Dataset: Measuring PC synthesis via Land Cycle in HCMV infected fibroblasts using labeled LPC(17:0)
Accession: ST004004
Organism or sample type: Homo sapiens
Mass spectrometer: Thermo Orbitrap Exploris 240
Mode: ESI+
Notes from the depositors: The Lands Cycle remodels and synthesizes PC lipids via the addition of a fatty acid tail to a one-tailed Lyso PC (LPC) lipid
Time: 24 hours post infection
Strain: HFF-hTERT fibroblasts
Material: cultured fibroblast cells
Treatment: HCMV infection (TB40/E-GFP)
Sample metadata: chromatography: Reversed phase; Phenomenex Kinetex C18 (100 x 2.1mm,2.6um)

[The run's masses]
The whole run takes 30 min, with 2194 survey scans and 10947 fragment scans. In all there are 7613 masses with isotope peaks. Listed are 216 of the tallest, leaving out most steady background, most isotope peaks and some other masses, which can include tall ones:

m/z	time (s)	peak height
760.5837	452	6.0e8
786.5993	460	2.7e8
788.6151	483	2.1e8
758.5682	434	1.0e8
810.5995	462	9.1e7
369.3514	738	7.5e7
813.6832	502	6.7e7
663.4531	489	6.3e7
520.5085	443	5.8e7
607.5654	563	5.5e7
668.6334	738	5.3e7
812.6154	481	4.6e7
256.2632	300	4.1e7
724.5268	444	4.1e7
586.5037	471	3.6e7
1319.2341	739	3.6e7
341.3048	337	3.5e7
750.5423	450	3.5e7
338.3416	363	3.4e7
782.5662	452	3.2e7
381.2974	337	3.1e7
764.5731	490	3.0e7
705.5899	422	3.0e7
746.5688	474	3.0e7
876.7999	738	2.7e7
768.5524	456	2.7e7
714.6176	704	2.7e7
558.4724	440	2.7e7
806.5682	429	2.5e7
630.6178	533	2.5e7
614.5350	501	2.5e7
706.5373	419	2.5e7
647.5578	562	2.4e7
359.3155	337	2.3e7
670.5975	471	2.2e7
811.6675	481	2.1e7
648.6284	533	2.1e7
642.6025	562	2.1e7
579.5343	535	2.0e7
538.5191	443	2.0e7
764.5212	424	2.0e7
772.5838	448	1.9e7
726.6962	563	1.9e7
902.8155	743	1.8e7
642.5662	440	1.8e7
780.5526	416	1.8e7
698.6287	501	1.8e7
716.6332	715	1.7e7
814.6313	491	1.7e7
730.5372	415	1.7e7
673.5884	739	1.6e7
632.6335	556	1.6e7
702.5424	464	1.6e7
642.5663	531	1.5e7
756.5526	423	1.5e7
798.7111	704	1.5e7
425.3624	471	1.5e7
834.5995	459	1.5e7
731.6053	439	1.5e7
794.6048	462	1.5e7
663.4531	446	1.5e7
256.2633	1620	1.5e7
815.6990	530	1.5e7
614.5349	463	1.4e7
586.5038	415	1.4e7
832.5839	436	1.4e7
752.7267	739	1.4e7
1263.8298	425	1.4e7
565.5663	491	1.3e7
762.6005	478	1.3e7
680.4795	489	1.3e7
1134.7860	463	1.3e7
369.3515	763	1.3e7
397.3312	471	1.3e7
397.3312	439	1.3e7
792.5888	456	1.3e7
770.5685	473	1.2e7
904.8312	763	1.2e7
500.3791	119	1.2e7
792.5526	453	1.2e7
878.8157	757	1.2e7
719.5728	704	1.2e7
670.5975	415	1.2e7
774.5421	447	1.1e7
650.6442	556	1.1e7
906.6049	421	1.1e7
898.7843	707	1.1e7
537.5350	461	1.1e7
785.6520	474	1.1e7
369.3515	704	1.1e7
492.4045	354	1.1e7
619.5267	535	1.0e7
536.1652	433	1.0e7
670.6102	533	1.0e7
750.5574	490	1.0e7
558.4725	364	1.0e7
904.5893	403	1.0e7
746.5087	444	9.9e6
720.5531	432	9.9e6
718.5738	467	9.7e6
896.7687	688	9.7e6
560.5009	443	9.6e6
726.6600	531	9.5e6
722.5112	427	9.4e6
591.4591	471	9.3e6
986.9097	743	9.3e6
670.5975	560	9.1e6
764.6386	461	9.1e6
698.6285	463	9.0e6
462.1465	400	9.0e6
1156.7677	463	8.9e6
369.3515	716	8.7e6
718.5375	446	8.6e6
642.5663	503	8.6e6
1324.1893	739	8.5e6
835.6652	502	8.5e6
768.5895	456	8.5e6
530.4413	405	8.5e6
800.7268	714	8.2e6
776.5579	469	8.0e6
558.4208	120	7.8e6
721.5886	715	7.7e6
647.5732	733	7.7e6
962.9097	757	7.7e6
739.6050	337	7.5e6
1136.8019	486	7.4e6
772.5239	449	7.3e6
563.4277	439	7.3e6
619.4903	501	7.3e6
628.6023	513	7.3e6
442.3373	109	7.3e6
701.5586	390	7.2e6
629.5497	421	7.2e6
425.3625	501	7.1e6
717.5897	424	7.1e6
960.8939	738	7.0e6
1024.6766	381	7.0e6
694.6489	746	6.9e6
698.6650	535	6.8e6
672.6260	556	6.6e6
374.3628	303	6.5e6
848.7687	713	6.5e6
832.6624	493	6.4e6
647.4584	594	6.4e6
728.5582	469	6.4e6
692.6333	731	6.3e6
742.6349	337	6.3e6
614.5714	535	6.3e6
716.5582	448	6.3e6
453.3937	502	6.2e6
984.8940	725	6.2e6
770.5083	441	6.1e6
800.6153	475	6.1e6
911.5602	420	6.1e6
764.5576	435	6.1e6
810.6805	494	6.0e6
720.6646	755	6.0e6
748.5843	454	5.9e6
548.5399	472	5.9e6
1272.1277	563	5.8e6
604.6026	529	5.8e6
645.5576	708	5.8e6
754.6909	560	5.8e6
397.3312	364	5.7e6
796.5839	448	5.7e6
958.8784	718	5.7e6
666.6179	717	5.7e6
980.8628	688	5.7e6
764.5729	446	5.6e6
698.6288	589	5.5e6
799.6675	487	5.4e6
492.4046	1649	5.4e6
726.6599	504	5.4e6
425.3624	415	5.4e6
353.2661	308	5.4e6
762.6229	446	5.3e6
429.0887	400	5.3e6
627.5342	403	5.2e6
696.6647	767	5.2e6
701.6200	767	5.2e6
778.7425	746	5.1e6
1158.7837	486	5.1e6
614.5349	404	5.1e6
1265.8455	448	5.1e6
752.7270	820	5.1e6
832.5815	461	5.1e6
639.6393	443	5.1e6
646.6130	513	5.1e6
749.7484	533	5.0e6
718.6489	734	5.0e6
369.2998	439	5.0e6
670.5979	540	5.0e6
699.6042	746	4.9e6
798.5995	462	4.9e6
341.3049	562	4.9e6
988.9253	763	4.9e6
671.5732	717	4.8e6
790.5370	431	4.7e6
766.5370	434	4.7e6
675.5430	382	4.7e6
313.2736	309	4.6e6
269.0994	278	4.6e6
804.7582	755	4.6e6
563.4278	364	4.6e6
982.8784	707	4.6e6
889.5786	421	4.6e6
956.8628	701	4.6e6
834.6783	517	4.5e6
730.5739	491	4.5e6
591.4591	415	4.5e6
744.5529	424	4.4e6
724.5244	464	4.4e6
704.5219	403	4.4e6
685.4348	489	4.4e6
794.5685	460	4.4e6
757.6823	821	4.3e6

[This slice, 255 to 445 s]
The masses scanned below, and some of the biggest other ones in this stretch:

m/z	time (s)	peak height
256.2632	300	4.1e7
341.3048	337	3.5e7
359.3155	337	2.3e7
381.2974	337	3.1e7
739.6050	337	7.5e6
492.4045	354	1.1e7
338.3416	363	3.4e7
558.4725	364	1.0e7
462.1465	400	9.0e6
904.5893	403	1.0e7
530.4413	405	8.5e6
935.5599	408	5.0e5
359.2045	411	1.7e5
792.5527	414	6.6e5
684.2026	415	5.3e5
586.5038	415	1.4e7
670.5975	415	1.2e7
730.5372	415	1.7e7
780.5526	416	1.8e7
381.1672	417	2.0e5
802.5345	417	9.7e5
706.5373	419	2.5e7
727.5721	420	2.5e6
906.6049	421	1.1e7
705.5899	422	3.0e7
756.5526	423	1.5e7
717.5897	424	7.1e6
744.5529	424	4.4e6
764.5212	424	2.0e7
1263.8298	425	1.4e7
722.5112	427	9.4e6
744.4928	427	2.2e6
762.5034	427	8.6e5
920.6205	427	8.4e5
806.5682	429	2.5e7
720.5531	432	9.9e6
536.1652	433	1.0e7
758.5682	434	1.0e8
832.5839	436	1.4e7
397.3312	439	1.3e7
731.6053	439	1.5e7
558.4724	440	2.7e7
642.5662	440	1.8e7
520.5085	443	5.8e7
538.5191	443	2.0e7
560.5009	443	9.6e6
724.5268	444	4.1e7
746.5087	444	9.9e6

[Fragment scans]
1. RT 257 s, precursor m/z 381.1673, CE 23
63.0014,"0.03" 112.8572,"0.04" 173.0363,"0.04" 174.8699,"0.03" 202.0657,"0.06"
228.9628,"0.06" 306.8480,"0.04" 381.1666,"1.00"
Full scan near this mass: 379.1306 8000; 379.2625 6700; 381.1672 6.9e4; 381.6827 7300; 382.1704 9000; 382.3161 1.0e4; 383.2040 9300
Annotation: Tentative composition C21H26NaO5+. Another ion of the same compound would help confirm this.

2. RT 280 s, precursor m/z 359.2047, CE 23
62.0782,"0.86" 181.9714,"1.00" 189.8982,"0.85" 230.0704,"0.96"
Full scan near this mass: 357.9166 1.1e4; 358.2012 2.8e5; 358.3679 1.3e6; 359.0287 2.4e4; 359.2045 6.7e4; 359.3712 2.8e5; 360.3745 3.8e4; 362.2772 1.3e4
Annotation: Tentative composition C21H28NO4+. The selected precursor is its M+1 isotope peak. The spectrum may be mixed.

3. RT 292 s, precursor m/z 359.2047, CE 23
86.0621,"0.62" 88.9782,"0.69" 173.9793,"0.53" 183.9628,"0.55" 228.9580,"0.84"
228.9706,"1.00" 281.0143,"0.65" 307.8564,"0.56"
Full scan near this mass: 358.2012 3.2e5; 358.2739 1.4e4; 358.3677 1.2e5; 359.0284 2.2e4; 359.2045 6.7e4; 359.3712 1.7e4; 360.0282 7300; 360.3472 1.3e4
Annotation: Tentative composition C21H28NO4+. The selected precursor is its M+1 isotope peak.

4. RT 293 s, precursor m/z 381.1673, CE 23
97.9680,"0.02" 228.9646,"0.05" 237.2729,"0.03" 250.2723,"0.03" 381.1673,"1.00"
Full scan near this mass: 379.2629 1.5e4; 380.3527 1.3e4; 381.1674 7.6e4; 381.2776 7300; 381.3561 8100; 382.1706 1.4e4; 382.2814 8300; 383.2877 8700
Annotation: Tentative composition C21H26NaO5+. Another ion of the same compound would help confirm this.

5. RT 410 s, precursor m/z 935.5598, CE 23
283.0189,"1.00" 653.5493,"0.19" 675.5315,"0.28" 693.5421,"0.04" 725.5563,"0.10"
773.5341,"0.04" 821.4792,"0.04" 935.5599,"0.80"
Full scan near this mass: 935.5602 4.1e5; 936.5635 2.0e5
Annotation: [M+Na]+ of PI 40:5, C49H85O13P.
Assigned peaks:
  283.0189: C6H13NaO9P+
  725.5563: C42H77O9+
  935.5599: C49H85NaO13P+ precursor

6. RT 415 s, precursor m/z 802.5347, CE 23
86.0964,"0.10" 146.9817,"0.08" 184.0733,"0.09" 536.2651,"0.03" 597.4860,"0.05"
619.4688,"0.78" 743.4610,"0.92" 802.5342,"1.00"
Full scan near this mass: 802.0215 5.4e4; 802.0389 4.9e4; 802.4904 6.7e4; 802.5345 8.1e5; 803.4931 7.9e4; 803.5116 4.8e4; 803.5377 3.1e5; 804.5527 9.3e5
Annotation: Likely the lipid PC 36:5 (C44H78NO8P, [M+Na]+).
Assigned peaks:
  86.0964: C5H12N+
  146.9817: C2H5NaO4P+
  743.4610: C41H69NaO8P+ (C3H9N lost)
  802.5342: C44H78NNaO8P+ precursor

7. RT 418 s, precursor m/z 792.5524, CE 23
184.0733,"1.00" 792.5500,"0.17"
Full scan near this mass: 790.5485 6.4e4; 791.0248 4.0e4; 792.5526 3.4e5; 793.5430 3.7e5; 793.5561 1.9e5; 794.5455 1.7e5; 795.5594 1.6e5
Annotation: Tentative composition C45H79NO8P+.
Assigned peaks:
  184.0733: C5H15NO4P+
  792.5500: C45H79NO8P+ precursor

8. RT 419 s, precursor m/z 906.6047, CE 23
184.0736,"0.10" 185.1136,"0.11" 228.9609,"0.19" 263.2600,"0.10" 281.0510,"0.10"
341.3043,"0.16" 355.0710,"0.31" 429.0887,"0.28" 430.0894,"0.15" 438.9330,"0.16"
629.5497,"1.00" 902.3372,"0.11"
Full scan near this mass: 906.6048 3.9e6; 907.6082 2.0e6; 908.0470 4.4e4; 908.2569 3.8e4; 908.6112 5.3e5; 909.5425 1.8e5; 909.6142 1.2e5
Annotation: [M+NH4]+ of PI 38:3, C47H85O13P (rule-based lipid annotation).
Assigned peaks:
  341.3043: C21H41O3+
  430.0894: C17H21NO10P+
  629.5497: C41H73O4+

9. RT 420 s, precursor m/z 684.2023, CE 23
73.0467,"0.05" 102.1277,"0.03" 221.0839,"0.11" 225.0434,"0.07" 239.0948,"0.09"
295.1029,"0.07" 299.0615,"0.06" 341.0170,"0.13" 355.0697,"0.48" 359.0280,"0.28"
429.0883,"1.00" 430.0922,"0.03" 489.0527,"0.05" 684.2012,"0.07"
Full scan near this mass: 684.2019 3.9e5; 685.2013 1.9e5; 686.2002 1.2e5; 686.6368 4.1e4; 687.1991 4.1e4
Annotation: Likely siloxane background ion.

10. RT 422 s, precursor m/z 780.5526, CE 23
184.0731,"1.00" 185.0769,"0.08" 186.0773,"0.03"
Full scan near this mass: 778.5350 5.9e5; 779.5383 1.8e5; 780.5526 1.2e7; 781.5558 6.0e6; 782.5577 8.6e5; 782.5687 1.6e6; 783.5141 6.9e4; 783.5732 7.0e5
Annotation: Comes out with scan 6, and the two masses fit one molecule, C44H78NO8P, as [M+Na]+ there and [M+H]+ here. So this ion is probably C44H79NO8P+.
Assigned peaks:
  184.0731: C5H15NO4P+

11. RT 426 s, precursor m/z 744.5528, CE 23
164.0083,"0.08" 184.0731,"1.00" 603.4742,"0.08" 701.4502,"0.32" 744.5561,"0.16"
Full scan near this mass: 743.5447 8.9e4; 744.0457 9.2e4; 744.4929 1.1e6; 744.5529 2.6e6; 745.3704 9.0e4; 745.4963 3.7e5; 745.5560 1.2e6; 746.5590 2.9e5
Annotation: The ion is C41H79NO8P+.
Assigned peaks:
  184.0731: C5H15NO4P+
  603.4742: C34H68O6P+
  744.5561: C41H79NO8P+ precursor

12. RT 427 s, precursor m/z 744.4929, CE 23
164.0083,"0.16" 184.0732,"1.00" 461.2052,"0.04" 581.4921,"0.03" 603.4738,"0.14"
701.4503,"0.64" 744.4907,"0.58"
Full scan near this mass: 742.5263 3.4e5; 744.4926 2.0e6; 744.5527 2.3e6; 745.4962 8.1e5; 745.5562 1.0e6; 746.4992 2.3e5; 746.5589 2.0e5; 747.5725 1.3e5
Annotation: The ion is C41H72NNaO7P+. Likely class: Glycerophospholipids.
Assigned peaks:
  164.0083: C2H8NNaO4P+
  603.4738: C39H64NaO3+
  701.4503: C39H67NaO7P+ (C2H5N lost)
  744.4907: C41H72NNaO7P+ precursor

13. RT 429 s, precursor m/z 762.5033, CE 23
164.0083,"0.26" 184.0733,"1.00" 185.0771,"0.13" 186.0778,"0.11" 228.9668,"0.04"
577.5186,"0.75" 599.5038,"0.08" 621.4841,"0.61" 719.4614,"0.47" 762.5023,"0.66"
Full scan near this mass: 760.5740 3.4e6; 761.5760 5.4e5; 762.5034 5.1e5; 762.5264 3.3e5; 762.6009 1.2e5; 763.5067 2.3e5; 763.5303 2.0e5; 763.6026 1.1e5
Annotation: The ion is C41H74NNaO8P+. Likely class: Glycerophospholipids. Another ion of the same compound would help confirm this.
Assigned peaks:
  164.0083: C2H8NNaO4P+
  577.5186: C37H69O4+
  599.5038: C39H67O4+
  621.4841: C39H66NaO4+
  719.4614: C39H69NaO8P+ (C2H5N lost)
  762.5023: C41H74NNaO8P+ precursor

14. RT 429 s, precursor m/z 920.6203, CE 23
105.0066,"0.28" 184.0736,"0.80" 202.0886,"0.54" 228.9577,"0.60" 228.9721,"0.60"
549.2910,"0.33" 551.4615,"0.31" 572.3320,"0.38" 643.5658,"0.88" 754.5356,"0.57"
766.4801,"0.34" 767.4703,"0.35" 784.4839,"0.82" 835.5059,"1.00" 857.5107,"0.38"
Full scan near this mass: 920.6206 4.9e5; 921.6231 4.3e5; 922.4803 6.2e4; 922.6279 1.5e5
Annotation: Level 4: C48H91NO13P+.
Assigned peaks:
  184.0736: C5H15NO4P+
  643.5658: C42H75O4+
  767.4703: C38H72O13P+

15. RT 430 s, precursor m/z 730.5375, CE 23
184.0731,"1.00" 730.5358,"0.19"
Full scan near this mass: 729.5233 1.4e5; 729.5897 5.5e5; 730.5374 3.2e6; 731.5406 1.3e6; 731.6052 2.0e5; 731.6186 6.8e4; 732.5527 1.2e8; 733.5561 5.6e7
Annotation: Ion C40H77NO8P+, likely [M+H]+ of C40H76NO8P; structure open. Likely class: Glycerophospholipids. This scan alone may not settle the call.
Assigned peaks:
  184.0731: C5H15NO4P+
  730.5358: C40H77NO8P+ precursor

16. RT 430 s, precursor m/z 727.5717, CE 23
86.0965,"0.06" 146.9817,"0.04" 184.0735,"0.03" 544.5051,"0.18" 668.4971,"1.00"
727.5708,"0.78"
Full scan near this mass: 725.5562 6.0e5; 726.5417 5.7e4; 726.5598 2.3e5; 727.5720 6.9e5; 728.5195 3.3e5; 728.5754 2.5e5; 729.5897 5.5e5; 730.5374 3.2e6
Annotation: Ion C39H81N2NaO6P+, likely [M+Na]+ of C39H81N2O6P; structure open.
Assigned peaks:
  86.0965: C5H12N+
  544.5051: C34H67NNaO2+
  668.4971: C36H72NNaO6P+ (C3H9N lost)
  727.5708: C39H81N2NaO6P+ precursor

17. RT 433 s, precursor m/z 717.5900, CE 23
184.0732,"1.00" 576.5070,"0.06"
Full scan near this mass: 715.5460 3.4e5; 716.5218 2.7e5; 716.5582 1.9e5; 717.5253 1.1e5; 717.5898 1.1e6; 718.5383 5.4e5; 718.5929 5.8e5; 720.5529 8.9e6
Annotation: Likely the lipid SM 35:1;O2 (C40H81N2O6P, [M+H]+).
Assigned peaks:
  184.0732: C5H15NO4P+

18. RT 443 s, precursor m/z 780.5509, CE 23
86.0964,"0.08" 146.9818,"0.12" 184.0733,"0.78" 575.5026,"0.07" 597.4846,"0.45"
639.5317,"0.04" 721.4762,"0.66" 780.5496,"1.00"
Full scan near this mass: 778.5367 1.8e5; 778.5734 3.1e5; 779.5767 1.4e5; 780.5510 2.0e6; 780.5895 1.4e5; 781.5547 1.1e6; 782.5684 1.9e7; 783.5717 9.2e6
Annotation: This mass peaks at the same time as that of scan 6, and the two masses fit one molecule, C44H78NO8P, as [M+Na]+ there and [M+H]+ here. From this scan alone: Tentative composition C42H80NNaO8P+. Likely class: Glycerophospholipids.
Assigned peaks:
  86.0964: C5H12N+
  146.9818: C2H5NaO4P+
  575.5026: C37H67O4+
  639.5317: C40H72NaO4+
  721.4762: C39H71NaO8P+ (C3H9N lost)
  780.5496: C42H80NNaO8P+ precursor

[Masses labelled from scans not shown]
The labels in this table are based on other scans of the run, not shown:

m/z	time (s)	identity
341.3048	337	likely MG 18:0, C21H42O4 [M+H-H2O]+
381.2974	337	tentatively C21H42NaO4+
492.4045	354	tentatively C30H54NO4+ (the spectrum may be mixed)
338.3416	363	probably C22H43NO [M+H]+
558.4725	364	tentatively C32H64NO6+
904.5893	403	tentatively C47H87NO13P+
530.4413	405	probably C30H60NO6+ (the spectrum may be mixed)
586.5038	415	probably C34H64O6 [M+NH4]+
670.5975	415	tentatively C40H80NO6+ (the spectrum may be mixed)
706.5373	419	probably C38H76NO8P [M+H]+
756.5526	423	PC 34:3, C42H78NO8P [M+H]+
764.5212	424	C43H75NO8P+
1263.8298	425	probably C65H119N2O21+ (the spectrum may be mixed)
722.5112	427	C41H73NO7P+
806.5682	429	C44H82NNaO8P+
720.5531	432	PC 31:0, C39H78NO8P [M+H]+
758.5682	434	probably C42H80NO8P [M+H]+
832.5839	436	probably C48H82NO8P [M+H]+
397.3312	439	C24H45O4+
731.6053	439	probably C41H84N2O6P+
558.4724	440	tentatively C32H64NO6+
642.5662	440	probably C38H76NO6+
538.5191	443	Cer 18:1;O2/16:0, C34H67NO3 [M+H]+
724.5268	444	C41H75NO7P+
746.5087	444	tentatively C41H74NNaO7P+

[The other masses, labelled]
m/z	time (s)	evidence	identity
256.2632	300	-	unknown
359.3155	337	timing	probably [M+H]+ of the molecule that gives 381.2974 (tentatively C21H42O4)
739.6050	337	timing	probably [2M+Na]+ of the molecule that gives 341.3048 (likely MG 18:0)
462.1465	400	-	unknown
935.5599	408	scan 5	PI 40:5, C49H85O13P [M+Na]+
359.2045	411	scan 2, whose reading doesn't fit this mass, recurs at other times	unknown (perhaps background, or a peak's tail)
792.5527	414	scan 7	tentatively C45H79NO8P+
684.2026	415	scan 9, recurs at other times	probably a siloxane background ion (perhaps background, or a peak's tail)
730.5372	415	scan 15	probably C40H76NO8P [M+H]+
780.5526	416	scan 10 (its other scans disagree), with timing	probably [M+H]+ of the molecule that gives 802.5345 (likely PC 36:5)
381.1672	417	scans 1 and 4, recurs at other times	tentatively C21H26NaO5+ (perhaps background, or a peak's tail)
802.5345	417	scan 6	likely PC 36:5, C44H78NO8P [M+Na]+
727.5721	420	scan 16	probably C39H81N2O6P [M+Na]+
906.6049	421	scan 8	PI 38:3, C47H85O13P [M+NH4]+
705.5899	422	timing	probably [M+H]+ of the molecule that gives 727.5721 (C39H81N2O6P)
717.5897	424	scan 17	likely SM 35:1;O2, C40H81N2O6P [M+H]+
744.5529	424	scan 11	C41H79NO8P+
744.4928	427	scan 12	C41H72NNaO7P+
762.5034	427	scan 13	probably C41H74NNaO8P+
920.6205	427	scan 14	C48H91NO13P+
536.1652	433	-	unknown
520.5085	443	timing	probably [M+H-H2O]+ of the molecule that gives 538.5191 (Cer 18:1;O2/16:0)
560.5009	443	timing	probably [M+Na]+ of the molecule that gives 538.5191 (Cer 18:1;O2/16:0)

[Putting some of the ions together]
- At 337 s, 2 masses probably come from one molecule, likely MG 18:0 (C21H42O4): 341.3048 [M+H-H2O]+ and 739.6050 [2M+Na]+.
- At 337 s, 2 masses probably come from one molecule, C21H42O4: 381.2974 [M+Na]+ and 359.3155 [M+H]+.
- At 417 s, 2 masses probably come from one molecule, likely PC 36:5 (C44H78NO8P): 802.5345 [M+Na]+ and 780.5526 [M+H]+.
- At 420 s, 2 masses probably come from one molecule, C39H81N2O6P: 727.5721 [M+Na]+ and 705.5899 [M+H]+.
- At 443 s, 3 masses probably come from one molecule, Cer 18:1;O2/16:0 (C34H67NO3): 538.5191 [M+H]+, 560.5009 [M+Na]+ and 520.5085 [M+H-H2O]+.